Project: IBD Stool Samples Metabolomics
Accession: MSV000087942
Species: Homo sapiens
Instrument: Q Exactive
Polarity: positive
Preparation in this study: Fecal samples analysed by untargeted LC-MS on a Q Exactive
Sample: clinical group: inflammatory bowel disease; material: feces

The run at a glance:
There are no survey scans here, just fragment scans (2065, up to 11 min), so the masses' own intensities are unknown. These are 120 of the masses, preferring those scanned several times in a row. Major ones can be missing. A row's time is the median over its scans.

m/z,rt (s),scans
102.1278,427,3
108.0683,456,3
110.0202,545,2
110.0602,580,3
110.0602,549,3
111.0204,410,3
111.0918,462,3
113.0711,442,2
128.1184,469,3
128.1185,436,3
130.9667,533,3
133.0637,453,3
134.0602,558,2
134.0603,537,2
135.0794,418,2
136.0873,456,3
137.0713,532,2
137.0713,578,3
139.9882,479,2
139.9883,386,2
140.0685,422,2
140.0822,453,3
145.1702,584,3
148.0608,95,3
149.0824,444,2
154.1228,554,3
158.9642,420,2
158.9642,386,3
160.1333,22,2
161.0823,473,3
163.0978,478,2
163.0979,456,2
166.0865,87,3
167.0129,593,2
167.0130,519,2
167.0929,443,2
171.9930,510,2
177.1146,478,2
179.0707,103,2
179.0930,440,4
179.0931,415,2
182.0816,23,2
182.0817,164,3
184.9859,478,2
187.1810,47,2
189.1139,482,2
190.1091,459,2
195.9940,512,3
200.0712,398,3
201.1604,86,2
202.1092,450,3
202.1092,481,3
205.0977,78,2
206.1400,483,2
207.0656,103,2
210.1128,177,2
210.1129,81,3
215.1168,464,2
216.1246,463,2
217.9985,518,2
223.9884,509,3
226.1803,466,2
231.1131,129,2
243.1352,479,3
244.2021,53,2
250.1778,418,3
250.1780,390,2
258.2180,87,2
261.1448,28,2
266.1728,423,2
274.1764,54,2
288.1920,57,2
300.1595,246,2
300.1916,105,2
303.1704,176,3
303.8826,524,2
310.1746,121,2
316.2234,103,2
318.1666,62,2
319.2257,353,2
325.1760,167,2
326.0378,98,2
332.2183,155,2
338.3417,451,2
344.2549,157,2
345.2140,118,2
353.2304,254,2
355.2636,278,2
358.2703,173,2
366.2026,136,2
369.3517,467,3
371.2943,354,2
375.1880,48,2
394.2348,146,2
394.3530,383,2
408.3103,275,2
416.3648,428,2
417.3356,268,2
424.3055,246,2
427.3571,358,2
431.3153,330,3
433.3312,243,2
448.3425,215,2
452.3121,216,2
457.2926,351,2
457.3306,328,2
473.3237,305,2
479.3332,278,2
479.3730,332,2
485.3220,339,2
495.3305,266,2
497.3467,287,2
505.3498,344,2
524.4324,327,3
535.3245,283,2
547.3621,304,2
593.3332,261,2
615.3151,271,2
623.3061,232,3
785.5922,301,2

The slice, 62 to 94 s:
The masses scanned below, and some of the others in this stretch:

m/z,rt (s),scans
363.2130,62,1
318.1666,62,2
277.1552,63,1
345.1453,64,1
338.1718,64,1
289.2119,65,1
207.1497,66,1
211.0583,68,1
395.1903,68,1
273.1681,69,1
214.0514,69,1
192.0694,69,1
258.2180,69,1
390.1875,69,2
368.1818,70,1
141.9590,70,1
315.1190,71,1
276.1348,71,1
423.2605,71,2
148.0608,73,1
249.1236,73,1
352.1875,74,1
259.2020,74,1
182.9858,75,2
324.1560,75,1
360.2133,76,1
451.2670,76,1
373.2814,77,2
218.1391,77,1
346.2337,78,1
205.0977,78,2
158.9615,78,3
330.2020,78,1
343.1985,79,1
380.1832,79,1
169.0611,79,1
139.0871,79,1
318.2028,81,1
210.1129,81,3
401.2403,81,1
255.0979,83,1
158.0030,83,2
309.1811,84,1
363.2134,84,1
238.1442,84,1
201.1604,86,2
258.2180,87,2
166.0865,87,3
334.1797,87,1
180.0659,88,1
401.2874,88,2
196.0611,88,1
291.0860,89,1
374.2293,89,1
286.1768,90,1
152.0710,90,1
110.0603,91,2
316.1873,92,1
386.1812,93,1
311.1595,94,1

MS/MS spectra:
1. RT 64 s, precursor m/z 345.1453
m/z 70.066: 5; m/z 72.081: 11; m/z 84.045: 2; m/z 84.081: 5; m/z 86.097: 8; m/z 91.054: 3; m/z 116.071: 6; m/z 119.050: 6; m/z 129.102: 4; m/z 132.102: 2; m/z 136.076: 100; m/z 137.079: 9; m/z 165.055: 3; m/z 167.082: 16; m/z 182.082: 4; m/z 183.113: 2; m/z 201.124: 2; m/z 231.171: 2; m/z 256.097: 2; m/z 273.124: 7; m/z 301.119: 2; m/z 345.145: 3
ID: Level 3: C18H20N2O5 | [M+H]+ | Tyr-Tyr or isomer | NC(Cc1ccc(O)cc1)C(=O)NC(Cc1ccc(O)cc1)C(=O)O. Compound class: Organic acids and derivatives / Carboxylic acids and derivatives.
Peak formulas, by exact mass:
- 345.145: C18H21N2O5+ (precursor)
- 182.082: C9H12NO3+
- 165.055: C9H9O3+
- 136.076: C8H10NO+
- 129.102: C6H13N2O+
- 119.050: C8H7O+
- 116.071: C5H10NO2+
- 91.054: C7H7+
- 86.097: C5H12N+
- 84.081: C5H10N+
- 84.045: C4H6NO+

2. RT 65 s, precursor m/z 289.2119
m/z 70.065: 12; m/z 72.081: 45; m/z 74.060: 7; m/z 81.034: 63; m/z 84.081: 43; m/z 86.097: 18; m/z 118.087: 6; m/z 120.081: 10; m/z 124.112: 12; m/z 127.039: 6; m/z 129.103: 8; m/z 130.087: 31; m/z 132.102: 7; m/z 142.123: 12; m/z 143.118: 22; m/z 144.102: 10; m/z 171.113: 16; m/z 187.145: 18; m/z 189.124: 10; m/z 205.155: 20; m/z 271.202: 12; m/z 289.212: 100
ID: C14H29N2O4+; most likely C14H28N2O4 as [M+H]+. No structure assigned. Estimated probability 0.92.
Peak formulas, by exact mass:
- 289.212: C14H29N2O4+ (precursor)
- 271.202: C14H27N2O3+
- 205.155: C9H21N2O3+
- 189.124: C8H17N2O3+
- 187.145: C9H19N2O2+
- 171.113: C8H15N2O2+
- 144.102: C7H14NO2+
- 143.118: C7H15N2O+
- 142.123: C8H16NO+
- 132.102: C6H14NO2+
- 130.087: C6H12NO2+
- 129.103: C6H13N2O+
- 127.039: C6H7O3+
- 124.112: C8H14N+
- 120.081: C8H10N+
- 118.087: C5H12NO2+
- 86.097: C5H12N+
- 84.081: C5H10N+
- 81.034: C5H5O+
- 74.060: C3H8NO+
- 72.081: C4H10N+
- 70.065: C4H8N+

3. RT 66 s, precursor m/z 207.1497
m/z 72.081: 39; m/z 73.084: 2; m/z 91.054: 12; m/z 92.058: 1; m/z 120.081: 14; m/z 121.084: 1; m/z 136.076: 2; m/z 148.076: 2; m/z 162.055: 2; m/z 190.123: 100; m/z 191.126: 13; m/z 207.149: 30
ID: C12H19N2O+; most likely C12H18N2O as [M+H]+. No structure assigned. Estimated probability 0.99. Likely class: Benzene and substituted derivatives.
Structure candidates for C12H18N2O [M+H]+, most likely first:
- N-(4-aminobutyl)-2-phenylacetamide, NCCCCNC(=O)Cc1ccccc1 (in silico) 0.22
- something else 0.78
Peak formulas, by exact mass:
- 207.149: C12H19N2O+ (precursor)
- 190.123: C12H16NO+
- 120.081: C8H10N+
- 91.054: C7H7+
- 72.081: C4H10N+

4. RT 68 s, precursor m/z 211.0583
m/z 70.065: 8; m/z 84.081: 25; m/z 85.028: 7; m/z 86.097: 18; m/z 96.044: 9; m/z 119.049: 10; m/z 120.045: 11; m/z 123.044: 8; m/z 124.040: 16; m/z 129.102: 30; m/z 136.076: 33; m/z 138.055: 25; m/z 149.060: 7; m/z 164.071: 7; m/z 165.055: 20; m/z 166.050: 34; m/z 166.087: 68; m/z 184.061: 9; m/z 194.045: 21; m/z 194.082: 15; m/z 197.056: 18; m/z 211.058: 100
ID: Low-mass fragments fit 138.055 C7H8NO2+, 85.028 C4H5O2+. No confident formula. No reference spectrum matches.

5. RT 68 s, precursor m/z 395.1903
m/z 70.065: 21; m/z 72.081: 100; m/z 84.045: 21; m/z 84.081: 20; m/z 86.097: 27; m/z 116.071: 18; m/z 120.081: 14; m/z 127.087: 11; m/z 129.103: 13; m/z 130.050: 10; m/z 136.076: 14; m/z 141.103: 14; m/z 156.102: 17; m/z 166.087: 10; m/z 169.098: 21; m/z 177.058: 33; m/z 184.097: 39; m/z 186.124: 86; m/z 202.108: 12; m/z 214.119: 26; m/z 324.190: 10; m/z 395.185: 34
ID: Low-mass fragments fit 169.098 C8H13N2O2+, 156.102 C8H14NO2+, 141.103 C7H13N2O+, 136.076 C8H10NO+, 130.050 C5H8NO3+, 129.103 C6H13N2O+, 127.087 C6H11N2O+, 120.081 C8H10N+, 116.071 C5H10NO2+, 86.097 C5H12N+, 84.081 C5H10N+, 84.045 C4H6NO+, 72.081 C4H10N+, 70.065 C4H8N+. Commonly read as 86.097 (leucine or isoleucine immonium), 84.081 (lysine or pipecolate immonium), 84.045 (glutamate or glutamine fragment), though other structures fit. No confident formula. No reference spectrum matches.

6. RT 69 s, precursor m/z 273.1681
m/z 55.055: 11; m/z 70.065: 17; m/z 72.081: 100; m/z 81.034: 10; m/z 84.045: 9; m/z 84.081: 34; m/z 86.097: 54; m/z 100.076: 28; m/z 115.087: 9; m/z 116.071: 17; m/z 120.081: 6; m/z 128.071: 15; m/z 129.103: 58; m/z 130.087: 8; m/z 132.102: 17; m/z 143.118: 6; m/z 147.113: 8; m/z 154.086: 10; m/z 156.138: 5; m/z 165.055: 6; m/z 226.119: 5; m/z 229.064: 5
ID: Low-mass fragments fit 156.138 C9H18NO+, 143.118 C7H15N2O+, 129.103 C6H13N2O+, 120.081 C8H10N+, 115.087 C5H11N2O+, 100.076 C5H10NO+, 86.097 C5H12N+, 84.081 C5H10N+, 84.045 C4H6NO+, 81.034 C5H5O+, 72.081 C4H10N+, 70.065 C4H8N+, 55.055 C4H7+. Commonly read as 86.097 (leucine or isoleucine immonium), 84.081 (lysine or pipecolate immonium), 70.065 (proline immonium), though other structures fit. No confident formula. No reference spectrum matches.

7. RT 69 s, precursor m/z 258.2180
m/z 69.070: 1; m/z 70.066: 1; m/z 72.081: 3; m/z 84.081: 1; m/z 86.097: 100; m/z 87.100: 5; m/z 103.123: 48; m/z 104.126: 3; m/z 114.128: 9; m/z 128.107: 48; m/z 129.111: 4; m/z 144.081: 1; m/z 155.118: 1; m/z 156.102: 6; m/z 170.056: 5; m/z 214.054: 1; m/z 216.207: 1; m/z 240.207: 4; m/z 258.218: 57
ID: C13H28N3O2+; most likely C13H27N3O2 as [M+H]+. No structure assigned. Estimated probability 0.98. Likely class: Carboxylic acids and derivatives.
Structure candidates for C13H27N3O2 [M+H]+, most likely first:
- CC(=O)NC(CC(C)C)C(=O)NCCCCCN (in silico) 0.10
- CCC(C)C(NC(C)=O)C(=O)NCCCCCN (in silico) 0.08
- something else 0.82
Peak formulas, by exact mass:
- 258.218: C13H28N3O2+ (precursor)
- 156.102: C8H14NO2+
- 128.107: C7H14NO+
- 114.128: C7H16N+
- 103.123: C5H15N2+
- 86.097: C5H12N+

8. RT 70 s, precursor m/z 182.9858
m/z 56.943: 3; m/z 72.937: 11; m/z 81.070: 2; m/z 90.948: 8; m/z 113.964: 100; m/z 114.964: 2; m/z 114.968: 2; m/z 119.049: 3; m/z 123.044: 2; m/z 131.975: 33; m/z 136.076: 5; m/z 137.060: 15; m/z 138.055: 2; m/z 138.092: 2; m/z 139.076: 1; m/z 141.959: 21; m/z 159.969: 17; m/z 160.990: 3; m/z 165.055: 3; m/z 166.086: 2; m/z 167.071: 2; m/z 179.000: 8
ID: Reads as inorganic or metal-containing ion. Estimated probability 0.80.

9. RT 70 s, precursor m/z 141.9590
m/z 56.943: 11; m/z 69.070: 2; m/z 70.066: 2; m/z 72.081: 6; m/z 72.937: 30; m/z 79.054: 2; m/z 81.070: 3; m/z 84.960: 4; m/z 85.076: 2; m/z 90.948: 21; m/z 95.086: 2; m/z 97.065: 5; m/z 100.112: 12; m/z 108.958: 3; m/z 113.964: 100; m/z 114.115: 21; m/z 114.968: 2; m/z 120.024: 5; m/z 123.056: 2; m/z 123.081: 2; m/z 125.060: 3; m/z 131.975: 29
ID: Reads as inorganic or metal-containing ion. Estimated probability 0.80.

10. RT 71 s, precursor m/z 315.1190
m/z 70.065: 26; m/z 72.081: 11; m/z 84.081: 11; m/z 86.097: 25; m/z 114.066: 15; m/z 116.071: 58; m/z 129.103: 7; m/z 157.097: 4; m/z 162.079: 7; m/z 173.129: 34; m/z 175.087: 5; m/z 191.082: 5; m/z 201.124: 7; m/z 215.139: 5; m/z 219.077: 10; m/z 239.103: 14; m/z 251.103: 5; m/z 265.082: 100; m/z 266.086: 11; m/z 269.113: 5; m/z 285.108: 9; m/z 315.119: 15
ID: C13H19N2O7+; most likely C13H18N2O7 as [M+H]+. No structure assigned. Estimated probability 0.72.
Peak formulas, by exact mass:
- 315.119: C13H19N2O7+ (precursor)
- 285.108: C12H17N2O6+
- 269.113: C12H17N2O5+
- 265.082: C12H13N2O5+
- 251.103: C12H15N2O4+
- 239.103: C11H15N2O4+
- 219.077: C11H11N2O3+
- 215.139: C10H19N2O3+
- 201.124: C9H17N2O3+
- 191.082: C10H11N2O2+
- 175.087: C10H11N2O+
- 157.097: C7H13N2O2+
- 129.103: C6H13N2O+
- 116.071: C5H10NO2+
- 86.097: C5H12N+
- 84.081: C5H10N+
- 72.081: C4H10N+
- 70.065: C4H8N+

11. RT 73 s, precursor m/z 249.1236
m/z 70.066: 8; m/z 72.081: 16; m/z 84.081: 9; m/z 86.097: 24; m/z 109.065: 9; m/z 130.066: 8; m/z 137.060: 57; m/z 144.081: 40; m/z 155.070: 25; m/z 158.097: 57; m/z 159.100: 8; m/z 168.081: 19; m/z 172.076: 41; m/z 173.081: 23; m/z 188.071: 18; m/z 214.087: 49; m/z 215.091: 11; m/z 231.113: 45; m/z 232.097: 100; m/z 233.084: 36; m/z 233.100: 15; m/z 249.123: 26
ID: Composition C13H17N2O3+; not identified further. Estimated probability 0.97.
Peak formulas, by exact mass:
- 249.123: C13H17N2O3+ (precursor)
- 232.097: C13H14NO3+
- 231.113: C13H15N2O2+
- 214.087: C13H12NO2+
- 188.071: C11H10NO2+
- 172.076: C11H10NO+
- 168.081: C12H10N+
- 158.097: C11H12N+
- 155.070: C8H11O3+
- 144.081: C10H10N+
- 137.060: C8H9O2+
- 130.066: C9H8N+
- 109.065: C7H9O+
- 86.097: C5H12N+
- 84.081: C5H10N+
- 72.081: C4H10N+
- 70.066: C4H8N+

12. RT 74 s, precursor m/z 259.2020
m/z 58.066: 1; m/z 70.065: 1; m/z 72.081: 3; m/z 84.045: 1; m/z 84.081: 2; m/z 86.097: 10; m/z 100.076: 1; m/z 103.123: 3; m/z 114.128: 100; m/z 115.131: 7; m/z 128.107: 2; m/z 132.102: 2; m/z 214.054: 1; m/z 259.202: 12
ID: C13H27N2O3+; most likely C13H26N2O3 as [M+H]+. No structure assigned. Estimated probability 0.72. Likely class: Carboxylic acids and derivatives.
Peak formulas, by exact mass:
- 259.202: C13H27N2O3+ (precursor)
- 114.128: C7H16N+
- 86.097: C5H12N+

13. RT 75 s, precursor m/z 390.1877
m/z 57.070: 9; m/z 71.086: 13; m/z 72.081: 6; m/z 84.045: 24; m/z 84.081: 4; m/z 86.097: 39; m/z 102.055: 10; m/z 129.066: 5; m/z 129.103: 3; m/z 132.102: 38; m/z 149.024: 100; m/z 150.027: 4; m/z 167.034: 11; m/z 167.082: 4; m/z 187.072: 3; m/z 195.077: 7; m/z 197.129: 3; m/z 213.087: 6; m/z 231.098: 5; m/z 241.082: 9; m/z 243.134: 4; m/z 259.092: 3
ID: Tentatively Glu-Glu-Ile, CCC(C)C(NC(=O)C(CCC(=O)O)NC(=O)C(N)CCC(=O)O)C(=O)O or a related isomer (C16H27N3O8, [M+H]+). Estimated probability 0.51. Likely class: Polypeptides.
Peak formulas, by exact mass:
- 243.134: C11H19N2O4+
- 241.082: C10H13N2O5+
- 231.098: C9H15N2O5+
- 213.087: C9H13N2O4+
- 195.077: C9H11N2O3+
- 167.082: C8H11N2O2+
- 167.034: C8H7O4+
- 149.024: C8H5O3+
- 132.102: C6H14NO2+
- 129.066: C5H9N2O2+
- 102.055: C4H8NO2+
- 86.097: C5H12N+
- 84.081: C5H10N+
- 84.045: C4H6NO+
- 72.081: C4H10N+
- 71.086: C5H11+
- 57.070: C4H9+

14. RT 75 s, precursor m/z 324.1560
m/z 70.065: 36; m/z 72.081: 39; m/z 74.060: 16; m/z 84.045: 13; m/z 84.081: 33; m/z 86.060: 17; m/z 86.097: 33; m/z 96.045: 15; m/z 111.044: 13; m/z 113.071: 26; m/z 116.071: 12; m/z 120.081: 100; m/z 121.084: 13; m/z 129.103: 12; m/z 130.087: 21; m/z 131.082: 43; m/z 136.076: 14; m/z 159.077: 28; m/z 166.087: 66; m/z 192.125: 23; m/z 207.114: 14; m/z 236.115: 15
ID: [M+H]+ of C15H21N3O5; probably Ala-Ser-Phe, CC(N)C(=O)NC(CO)C(=O)NC(Cc1ccccc1)C(=O)O or a near isomer. Estimated probability 0.73. Likely class: Polypeptides.
Peak formulas, by exact mass:
- 236.115: C12H16N2O3+•
- 207.114: C11H15N2O2+
- 166.087: C9H12NO2+
- 159.077: C6H11N2O3+
- 136.076: C8H10NO+
- 131.082: C5H11N2O2+
- 130.087: C6H12NO2+
- 129.103: C6H13N2O+
- 120.081: C8H10N+
- 116.071: C5H10NO2+
- 113.071: C5H9N2O+
- 111.044: C6H7O2+
- 96.045: C5H6NO+
- 86.097: C5H12N+
- 86.060: C4H8NO+
- 84.081: C5H10N+
- 84.045: C4H6NO+
- 74.060: C3H8NO+
- 72.081: C4H10N+
- 70.065: C4H8N+

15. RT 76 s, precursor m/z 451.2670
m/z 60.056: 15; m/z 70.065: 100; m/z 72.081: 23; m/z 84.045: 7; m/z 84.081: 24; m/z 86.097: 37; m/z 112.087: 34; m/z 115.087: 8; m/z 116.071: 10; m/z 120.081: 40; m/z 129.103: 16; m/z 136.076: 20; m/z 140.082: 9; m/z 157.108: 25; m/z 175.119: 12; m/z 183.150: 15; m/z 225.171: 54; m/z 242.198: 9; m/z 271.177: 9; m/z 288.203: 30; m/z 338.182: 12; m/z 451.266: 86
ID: C21H35N6O5+; most likely C21H34N6O5 as [M+H]+. No structure assigned. Estimated probability 0.98.
Structure candidates for C21H34N6O5 [M+H]+, most likely first:
- arginyl-isoleucyl-tyrosine, CCC(C)C(NC(=O)C(N)CCCNC(=N)N)C(=O)NC(Cc1ccc(O)cc1)C(=O)O 0.16
- Arg-Leu-Tyr, CC(C)CC(NC(=O)C(N)CCCN=C(N)N)C(=O)NC(Cc1ccc(O)cc1)C(=O)O 0.09
- something else 0.75
Peak formulas, by exact mass:
- 451.266: C21H35N6O5+ (precursor)
- 338.182: C15H24N5O4+
- 288.203: C12H26N5O3+
- 271.177: C12H23N4O3+
- 242.198: C11H24N5O+
- 225.171: C11H21N4O+
- 183.150: C10H19N2O+
- 175.119: C6H15N4O2+
- 157.108: C6H13N4O+
- 140.082: C6H10N3O+
- 136.076: C8H10NO+
- 129.103: C6H13N2O+
- 120.081: C8H10N+
- 116.071: C5H10NO2+
- 115.087: C5H11N2O+
- 112.087: C5H10N3+
- 86.097: C5H12N+
- 84.081: C5H10N+
- 84.045: C4H6NO+
- 72.081: C4H10N+
- 70.065: C4H8N+

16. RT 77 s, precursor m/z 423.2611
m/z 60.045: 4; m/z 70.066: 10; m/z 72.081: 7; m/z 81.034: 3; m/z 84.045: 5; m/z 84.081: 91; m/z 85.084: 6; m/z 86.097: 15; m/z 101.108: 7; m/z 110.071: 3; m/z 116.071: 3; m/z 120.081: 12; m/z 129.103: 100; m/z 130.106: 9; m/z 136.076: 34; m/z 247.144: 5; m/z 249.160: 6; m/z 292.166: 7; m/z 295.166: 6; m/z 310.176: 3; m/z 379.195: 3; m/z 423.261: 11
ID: C21H35N4O5+; most likely C21H34N4O5 as [M+H]+. No structure assigned. Estimated probability 0.95. Likely class: Polypeptides.
Peak formulas, by exact mass:
- 423.261: C21H35N4O5+ (precursor)
- 295.166: C15H23N2O4+
- 292.166: C15H22N3O3+
- 249.160: C14H21N2O2+
- 247.144: C14H19N2O2+
- 136.076: C8H10NO+
- 129.103: C6H13N2O+
- 120.081: C8H10N+
- 101.108: C5H13N2+
- 86.097: C5H12N+
- 84.081: C5H10N+
- 84.045: C4H6NO+
- 72.081: C4H10N+
- 70.066: C4H8N+

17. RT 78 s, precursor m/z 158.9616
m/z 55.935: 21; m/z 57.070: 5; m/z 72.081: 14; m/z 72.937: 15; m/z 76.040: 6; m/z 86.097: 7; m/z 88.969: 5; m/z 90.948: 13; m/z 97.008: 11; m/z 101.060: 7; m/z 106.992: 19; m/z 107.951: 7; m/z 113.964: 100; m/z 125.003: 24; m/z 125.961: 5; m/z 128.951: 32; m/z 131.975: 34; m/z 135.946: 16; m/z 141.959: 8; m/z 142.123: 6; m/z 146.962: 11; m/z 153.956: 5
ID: Reads as salt cluster ion. Estimated probability 0.80.

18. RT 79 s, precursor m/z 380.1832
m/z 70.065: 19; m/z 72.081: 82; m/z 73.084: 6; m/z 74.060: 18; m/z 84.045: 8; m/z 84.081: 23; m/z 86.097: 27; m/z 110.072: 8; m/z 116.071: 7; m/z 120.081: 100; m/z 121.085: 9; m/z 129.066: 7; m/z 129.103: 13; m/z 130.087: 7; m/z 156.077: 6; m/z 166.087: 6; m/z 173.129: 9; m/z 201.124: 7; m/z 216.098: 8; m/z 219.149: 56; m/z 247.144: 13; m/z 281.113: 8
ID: [M+H]+ of C18H25N3O6; probably Val-Phe-Asp, CC(C)C(N)C(=O)NC(Cc1ccccc1)C(=O)NC(CC(=O)O)C(=O)O or a near isomer. Estimated probability 0.71. Likely class: Polypeptides.
Peak formulas, by exact mass:
- 281.113: C13H17N2O5+
- 247.144: C14H19N2O2+
- 219.149: C13H19N2O+
- 216.098: C8H14N3O4+
- 201.124: C9H17N2O3+
- 173.129: C8H17N2O2+
- 166.087: C9H12NO2+
- 156.077: C6H10N3O2+
- 130.087: C6H12NO2+
- 129.103: C6H13N2O+
- 129.066: C5H9N2O2+
- 120.081: C8H10N+
- 116.071: C5H10NO2+
- 110.072: C5H8N3+
- 86.097: C5H12N+
- 84.081: C5H10N+
- 84.045: C4H6NO+
- 74.060: C3H8NO+
- 72.081: C4H10N+
- 70.065: C4H8N+

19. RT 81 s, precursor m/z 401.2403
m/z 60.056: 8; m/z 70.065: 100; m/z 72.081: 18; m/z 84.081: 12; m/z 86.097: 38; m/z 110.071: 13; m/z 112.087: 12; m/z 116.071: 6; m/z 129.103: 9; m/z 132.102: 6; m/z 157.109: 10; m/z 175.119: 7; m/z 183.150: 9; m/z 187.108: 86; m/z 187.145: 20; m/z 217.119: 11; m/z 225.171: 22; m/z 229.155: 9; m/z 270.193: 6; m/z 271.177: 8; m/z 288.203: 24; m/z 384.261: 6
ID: C18H33N4O6+; most likely C18H32N4O6 as [M+H]+. No structure assigned. A better scan would help confirm this. Estimated probability 0.80.
Peak formulas, by exact mass:
- 271.177: C12H23N4O3+
- 229.155: C11H21N2O3+
- 225.171: C11H21N4O+
- 217.119: C9H17N2O4+
- 187.145: C9H19N2O2+
- 187.108: C8H15N2O3+
- 183.150: C10H19N2O+
- 175.119: C6H15N4O2+
- 157.109: C6H13N4O+
- 132.102: C6H14NO2+
- 129.103: C6H13N2O+
- 116.071: C5H10NO2+
- 112.087: C5H10N3+
- 110.071: C5H8N3+
- 86.097: C5H12N+
- 84.081: C5H10N+
- 72.081: C4H10N+
- 70.065: C4H8N+

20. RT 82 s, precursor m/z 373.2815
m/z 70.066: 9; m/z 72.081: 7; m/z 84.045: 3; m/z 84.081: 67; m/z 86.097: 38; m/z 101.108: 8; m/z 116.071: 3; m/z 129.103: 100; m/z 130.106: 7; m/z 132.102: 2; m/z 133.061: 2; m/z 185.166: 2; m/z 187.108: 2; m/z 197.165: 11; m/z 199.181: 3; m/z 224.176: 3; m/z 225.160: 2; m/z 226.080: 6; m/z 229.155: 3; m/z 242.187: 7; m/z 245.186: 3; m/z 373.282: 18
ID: Tentatively Lys-Ile-Leu, CCC(C)C(NC(=O)C(N)CCCCN)C(=O)NC(CC(C)C)C(=O)O or a related isomer (C18H36N4O4, [M+H]+). Estimated probability 0.52. Likely class: Polypeptides.
Peak formulas, by exact mass:
- 373.282: C18H37N4O4+ (precursor)
- 242.187: C12H24N3O2+
- 197.165: C11H21N2O+
- 129.103: C6H13N2O+
- 101.108: C5H13N2+
- 86.097: C5H12N+
- 84.081: C5H10N+
- 72.081: C4H10N+
- 70.066: C4H8N+

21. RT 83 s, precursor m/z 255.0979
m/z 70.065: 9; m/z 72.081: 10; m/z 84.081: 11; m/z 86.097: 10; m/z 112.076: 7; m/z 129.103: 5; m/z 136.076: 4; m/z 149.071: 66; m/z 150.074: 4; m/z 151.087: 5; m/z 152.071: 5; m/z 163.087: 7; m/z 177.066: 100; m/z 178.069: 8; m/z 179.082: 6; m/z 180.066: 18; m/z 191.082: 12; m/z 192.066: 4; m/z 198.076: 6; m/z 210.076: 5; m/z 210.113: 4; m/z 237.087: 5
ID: Composition C11H15N2O5+; not identified further. Estimated probability 0.99.
Peak formulas, by exact mass:
- 237.087: C11H13N2O4+
- 210.076: C10H12NO4+
- 198.076: C9H12NO4+
- 192.066: C10H10NO3+
- 191.082: C10H11N2O2+
- 180.066: C9H10NO3+
- 179.082: C9H11N2O2+
- 177.066: C9H9N2O2+
- 163.087: C9H11N2O+
- 152.071: C8H10NO2+
- 151.087: C8H11N2O+
- 149.071: C8H9N2O+
- 112.076: C6H10NO+
- 86.097: C5H12N+
- 84.081: C5H10N+
- 72.081: C4H10N+
- 70.065: C4H8N+

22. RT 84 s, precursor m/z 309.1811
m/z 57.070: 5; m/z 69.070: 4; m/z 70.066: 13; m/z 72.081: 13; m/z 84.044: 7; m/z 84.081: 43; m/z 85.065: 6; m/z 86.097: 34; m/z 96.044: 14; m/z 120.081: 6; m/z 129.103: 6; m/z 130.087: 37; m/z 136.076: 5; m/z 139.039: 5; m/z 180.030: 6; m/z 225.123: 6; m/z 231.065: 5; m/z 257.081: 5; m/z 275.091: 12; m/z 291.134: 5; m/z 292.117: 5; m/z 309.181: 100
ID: Ion formula probably C16H25N2O4+. Estimated probability 0.85.
Peak formulas, by exact mass:
- 309.181: C16H25N2O4+ (precursor)
- 225.123: C11H17N2O3+
- 180.030: C8H6NO4+
- 139.039: C7H7O3+
- 136.076: C8H10NO+
- 130.087: C6H12NO2+
- 129.103: C6H13N2O+
- 120.081: C8H10N+
- 96.044: C5H6NO+
- 86.097: C5H12N+
- 85.065: C5H9O+
- 84.081: C5H10N+
- 84.044: C4H6NO+
- 72.081: C4H10N+
- 70.066: C4H8N+
- 69.070: C5H9+
- 57.070: C4H9+

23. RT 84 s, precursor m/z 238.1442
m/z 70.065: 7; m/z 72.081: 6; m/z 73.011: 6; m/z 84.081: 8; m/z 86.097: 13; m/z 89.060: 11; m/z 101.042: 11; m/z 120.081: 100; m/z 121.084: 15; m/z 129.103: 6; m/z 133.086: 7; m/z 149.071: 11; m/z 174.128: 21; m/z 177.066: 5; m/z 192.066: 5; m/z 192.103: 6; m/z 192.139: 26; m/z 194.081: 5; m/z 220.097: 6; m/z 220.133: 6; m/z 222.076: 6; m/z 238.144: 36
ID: Composition C13H20NO3+; not identified further. Estimated probability 0.98.
Peak formulas, by exact mass:
- 238.144: C13H20NO3+ (precursor)
- 220.133: C13H18NO2+
- 194.081: C10H12NO3+
- 192.139: C12H18NO+
- 192.103: C11H14NO2+
- 174.128: C12H16N+
- 120.081: C8H10N+
- 86.097: C5H12N+
- 84.081: C5H10N+
- 72.081: C4H10N+
- 70.065: C4H8N+

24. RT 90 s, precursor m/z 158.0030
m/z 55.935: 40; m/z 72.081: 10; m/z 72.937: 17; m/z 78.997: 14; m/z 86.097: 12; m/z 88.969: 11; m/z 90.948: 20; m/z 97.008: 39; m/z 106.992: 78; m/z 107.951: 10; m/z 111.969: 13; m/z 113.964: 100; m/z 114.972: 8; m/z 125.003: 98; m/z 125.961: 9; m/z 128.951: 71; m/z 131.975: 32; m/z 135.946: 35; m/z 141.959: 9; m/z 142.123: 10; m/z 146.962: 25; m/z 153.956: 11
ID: Reads as inorganic or metal-containing ion. A better scan would help confirm this. Estimated probability 0.78.

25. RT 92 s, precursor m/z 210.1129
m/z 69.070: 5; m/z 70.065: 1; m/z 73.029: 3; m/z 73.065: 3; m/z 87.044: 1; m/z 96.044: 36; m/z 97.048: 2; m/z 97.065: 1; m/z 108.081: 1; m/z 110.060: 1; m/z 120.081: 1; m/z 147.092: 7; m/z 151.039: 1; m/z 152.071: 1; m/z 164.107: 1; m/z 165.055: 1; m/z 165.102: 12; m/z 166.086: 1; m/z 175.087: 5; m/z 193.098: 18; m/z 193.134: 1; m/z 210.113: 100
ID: Ion formula probably C11H16NO3+.

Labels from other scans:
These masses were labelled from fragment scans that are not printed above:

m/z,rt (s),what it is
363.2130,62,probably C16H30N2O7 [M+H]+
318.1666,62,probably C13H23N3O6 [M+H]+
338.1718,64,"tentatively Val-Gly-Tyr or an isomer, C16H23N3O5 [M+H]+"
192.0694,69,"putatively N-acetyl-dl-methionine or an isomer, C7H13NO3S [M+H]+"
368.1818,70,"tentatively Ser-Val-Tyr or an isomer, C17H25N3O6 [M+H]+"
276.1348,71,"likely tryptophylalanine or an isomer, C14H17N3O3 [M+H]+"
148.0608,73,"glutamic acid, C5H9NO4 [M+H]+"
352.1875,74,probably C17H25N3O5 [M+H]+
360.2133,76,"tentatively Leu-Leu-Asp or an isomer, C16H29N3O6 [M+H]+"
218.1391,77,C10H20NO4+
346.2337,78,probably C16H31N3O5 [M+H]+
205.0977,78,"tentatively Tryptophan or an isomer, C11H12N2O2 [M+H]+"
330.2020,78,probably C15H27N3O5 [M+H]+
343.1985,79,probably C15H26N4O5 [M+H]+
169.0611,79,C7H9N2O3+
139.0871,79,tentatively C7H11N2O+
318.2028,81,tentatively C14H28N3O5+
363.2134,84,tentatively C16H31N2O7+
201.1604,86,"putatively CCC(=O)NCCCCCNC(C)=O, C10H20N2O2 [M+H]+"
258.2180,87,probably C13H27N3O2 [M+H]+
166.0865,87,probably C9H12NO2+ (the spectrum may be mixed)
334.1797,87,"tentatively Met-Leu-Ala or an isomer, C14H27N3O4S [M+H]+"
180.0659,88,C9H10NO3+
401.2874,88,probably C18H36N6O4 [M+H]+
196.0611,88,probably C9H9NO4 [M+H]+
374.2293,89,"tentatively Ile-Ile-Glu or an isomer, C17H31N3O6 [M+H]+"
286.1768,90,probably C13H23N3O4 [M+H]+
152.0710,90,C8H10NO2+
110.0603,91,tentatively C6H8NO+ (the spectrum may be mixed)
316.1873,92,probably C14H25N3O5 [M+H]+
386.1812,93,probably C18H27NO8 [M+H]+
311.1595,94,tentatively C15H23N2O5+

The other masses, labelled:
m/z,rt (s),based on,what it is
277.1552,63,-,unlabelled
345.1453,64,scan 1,"tentatively Tyr-Tyr or an isomer, C18H20N2O5 [M+H]+"
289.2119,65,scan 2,probably C14H28N2O4 [M+H]+
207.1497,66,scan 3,probably C12H18N2O [M+H]+
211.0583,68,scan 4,unlabelled
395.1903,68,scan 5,unlabelled
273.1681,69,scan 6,unlabelled
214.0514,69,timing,probably [M+Na]+ of the molecule that gives 192.0694 (putatively N-acetyl-dl-methionine or an isomer)
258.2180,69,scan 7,probably C13H27N3O2 [M+H]+
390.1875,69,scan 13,"tentatively Glu-Glu-Ile or an isomer, C16H27N3O8 [M+H]+"
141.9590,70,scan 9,probably an inorganic or metal-containing ion
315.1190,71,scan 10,probably C13H18N2O7 [M+H]+
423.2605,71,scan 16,probably C21H34N4O5 [M+H]+
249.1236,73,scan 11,C13H17N2O3+
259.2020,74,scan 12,probably C13H26N2O3 [M+H]+
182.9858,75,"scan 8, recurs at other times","probably an inorganic or metal-containing ion (perhaps background, or a peak's tail)"
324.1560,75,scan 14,"likely Ala-Ser-Phe or an isomer, C15H21N3O5 [M+H]+"
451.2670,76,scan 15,probably C21H34N6O5 [M+H]+
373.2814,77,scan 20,"tentatively Lys-Ile-Leu or an isomer, C18H36N4O4 [M+H]+"
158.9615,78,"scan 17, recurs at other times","probably a salt cluster ion (perhaps background, or a peak's tail)"
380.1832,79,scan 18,"likely Val-Phe-Asp or an isomer, C18H25N3O6 [M+H]+"
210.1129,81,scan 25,tentatively C11H16NO3+
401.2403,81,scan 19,probably C18H32N4O6 [M+H]+
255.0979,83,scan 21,C11H15N2O5+
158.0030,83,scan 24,probably an inorganic or metal-containing ion
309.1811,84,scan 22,tentatively C16H25N2O4+
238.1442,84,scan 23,C13H20NO3+
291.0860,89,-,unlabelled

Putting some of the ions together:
- At 69 s, 2 masses probably come from one molecule, putatively N-acetyl-dl-methionine or an isomer (C7H13NO3S): 192.0694 [M+H]+ and 214.0514 [M+Na]+.